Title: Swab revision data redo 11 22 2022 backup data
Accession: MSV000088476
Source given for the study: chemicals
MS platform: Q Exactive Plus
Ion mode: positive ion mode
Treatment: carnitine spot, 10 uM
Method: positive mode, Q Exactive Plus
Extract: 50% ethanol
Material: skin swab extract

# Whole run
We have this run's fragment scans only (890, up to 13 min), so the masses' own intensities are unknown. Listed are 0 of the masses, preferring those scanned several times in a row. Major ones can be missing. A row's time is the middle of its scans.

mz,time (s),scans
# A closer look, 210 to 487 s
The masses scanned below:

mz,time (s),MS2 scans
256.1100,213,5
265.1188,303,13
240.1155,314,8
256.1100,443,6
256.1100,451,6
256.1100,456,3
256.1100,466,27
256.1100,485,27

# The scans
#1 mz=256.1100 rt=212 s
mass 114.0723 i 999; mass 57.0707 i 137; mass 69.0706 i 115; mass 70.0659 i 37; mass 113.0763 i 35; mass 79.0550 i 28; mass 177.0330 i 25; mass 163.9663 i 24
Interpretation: Tentative composition C13H19ClNO2+. This spectrum alone may not be enough to confirm it. Some main peaks are unassigned, so the spectrum may be mixed.

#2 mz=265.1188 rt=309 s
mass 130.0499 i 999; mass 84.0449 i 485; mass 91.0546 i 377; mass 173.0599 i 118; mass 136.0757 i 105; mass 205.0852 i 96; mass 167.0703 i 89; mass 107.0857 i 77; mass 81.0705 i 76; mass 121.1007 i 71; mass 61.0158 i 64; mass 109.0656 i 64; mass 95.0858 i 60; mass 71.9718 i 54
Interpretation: Neutral losses: C5H7NO3 to 136.0757. Likely Phenylacetylglutamine, NC(=O)CCC(NC(=O)Cc1ccccc1)C(=O)O (C13H16N2O4, [M+H]+). (p = 0.88).
Structure candidates for C13H16N2O4 [M+H]+, most likely first:
  Phenylacetylglutamine, NC(=O)CCC(NC(=O)Cc1ccccc1)C(=O)O, p=0.88
  something else, p=0.12

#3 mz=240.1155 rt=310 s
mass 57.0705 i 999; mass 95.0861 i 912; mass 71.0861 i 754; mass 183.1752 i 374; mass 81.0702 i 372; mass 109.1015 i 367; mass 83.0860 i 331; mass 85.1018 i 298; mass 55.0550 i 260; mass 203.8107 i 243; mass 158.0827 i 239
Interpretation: Tentative composition C13H19ClNO+. (p = 0.54)

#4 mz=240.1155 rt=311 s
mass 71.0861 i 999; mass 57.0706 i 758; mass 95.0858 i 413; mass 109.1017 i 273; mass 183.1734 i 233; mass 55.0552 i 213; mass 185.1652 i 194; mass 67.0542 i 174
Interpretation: Tentative composition C13H19ClNO+. (p = 0.54)

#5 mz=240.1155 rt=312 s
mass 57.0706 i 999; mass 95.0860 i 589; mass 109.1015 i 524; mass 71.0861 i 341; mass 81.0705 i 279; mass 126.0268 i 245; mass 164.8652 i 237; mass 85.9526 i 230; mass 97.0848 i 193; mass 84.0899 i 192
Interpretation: Tentative composition C13H19ClNO+. (p = 0.78)

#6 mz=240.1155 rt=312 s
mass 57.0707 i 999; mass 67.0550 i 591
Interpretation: Tentative composition C13H19ClNO+. A better scan would help confirm this. (p = 0.78)

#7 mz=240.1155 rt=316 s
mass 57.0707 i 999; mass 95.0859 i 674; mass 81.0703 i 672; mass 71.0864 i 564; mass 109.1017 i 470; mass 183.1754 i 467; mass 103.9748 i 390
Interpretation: Tentative composition C13H19ClNO+. (p = 0.80)

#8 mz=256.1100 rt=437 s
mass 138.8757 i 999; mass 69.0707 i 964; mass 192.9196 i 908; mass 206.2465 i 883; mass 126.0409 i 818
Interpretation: Tentative composition C13H19ClNO2+. A better scan would help confirm this.

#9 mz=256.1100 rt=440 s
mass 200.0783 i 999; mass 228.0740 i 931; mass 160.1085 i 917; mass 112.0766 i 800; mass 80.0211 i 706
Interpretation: Tentative composition C13H19ClNO2+. A better scan would help confirm this.

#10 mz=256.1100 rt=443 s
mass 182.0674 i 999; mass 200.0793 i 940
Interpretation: Tentative composition C13H19ClNO2+. A better scan would help confirm this.

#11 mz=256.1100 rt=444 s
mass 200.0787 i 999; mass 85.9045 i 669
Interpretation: Tentative composition C13H19ClNO2+. A better scan would help confirm this.

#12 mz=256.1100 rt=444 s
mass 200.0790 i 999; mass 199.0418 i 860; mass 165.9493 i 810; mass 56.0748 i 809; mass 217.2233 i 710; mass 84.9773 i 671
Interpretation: Tentative composition C13H19ClNO2+. A better scan would help confirm this.

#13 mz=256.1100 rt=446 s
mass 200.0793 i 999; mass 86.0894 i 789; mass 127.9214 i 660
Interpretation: Tentative composition C13H19ClNO2+. A better scan would help confirm this.

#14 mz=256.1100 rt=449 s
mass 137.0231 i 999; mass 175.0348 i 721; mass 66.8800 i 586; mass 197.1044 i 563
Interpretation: Tentative composition C13H19ClNO2+.

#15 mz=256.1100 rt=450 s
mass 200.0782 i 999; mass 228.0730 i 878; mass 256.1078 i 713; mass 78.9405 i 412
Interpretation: Tentative composition C13H19ClNO2+. A better scan would help confirm this.

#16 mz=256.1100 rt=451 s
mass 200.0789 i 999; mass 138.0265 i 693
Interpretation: Tentative composition C13H19ClNO2+. A better scan would help confirm this.

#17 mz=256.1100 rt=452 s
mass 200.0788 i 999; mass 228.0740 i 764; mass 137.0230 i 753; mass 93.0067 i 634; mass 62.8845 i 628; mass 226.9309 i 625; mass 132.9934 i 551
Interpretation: Tentative composition C13H19ClNO2+. A better scan would help confirm this.

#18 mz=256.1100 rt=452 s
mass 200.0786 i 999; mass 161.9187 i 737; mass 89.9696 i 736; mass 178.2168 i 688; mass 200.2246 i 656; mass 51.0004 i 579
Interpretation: Tentative composition C13H19ClNO2+. A better scan would help confirm this.

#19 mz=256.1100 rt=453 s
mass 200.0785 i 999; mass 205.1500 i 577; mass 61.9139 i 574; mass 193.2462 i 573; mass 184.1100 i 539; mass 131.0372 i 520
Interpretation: Tentative composition C13H19ClNO2+. A better scan would help confirm this.

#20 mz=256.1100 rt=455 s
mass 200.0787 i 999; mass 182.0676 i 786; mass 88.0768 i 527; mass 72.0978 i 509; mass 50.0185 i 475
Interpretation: Tentative composition C13H19ClNO2+. A better scan would help confirm this.

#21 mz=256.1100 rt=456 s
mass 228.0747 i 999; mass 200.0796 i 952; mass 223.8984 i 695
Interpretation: Tentative composition C13H19ClNO2+. A better scan would help confirm this.

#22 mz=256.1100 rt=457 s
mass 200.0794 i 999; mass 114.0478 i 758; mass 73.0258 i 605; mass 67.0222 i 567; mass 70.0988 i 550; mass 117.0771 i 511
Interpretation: Tentative composition C13H19ClNO2+. A better scan would help confirm this.

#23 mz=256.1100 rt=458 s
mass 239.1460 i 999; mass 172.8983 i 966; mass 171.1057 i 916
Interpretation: Tentative composition C13H19ClNO2+. A better scan would help confirm this.

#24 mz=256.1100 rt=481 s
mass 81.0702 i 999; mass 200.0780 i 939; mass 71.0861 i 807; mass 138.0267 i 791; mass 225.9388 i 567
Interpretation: Tentative composition C13H19ClNO2+.

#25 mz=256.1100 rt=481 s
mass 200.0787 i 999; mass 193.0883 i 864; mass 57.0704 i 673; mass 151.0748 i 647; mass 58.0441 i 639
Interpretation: Tentative composition C13H19ClNO2+. A better scan would help confirm this.

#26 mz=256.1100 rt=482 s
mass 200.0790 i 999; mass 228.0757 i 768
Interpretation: Tentative composition C13H19ClNO2+. A better scan would help confirm this.

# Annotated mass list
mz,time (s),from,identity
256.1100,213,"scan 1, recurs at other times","tentatively C13H19ClNO2+ (the spectrum may be mixed) (perhaps background, or a peak's tail)"
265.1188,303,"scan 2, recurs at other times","likely Phenylacetylglutamine, C13H16N2O4 [M+H]+ (perhaps background, or a peak's tail)"
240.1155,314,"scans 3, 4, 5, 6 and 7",tentatively C13H19ClNO+
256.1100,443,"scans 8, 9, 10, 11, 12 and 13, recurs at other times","tentatively C13H19ClNO2+ (perhaps background, or a peak's tail)"
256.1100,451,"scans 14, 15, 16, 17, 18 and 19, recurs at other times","tentatively C13H19ClNO2+ (perhaps background, or a peak's tail)"
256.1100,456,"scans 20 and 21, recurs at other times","tentatively C13H19ClNO2+ (perhaps background, or a peak's tail)"
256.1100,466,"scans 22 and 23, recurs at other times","tentatively C13H19ClNO2+ (perhaps background, or a peak's tail)"
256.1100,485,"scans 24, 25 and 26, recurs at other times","tentatively C13H19ClNO2+ (perhaps background, or a peak's tail)"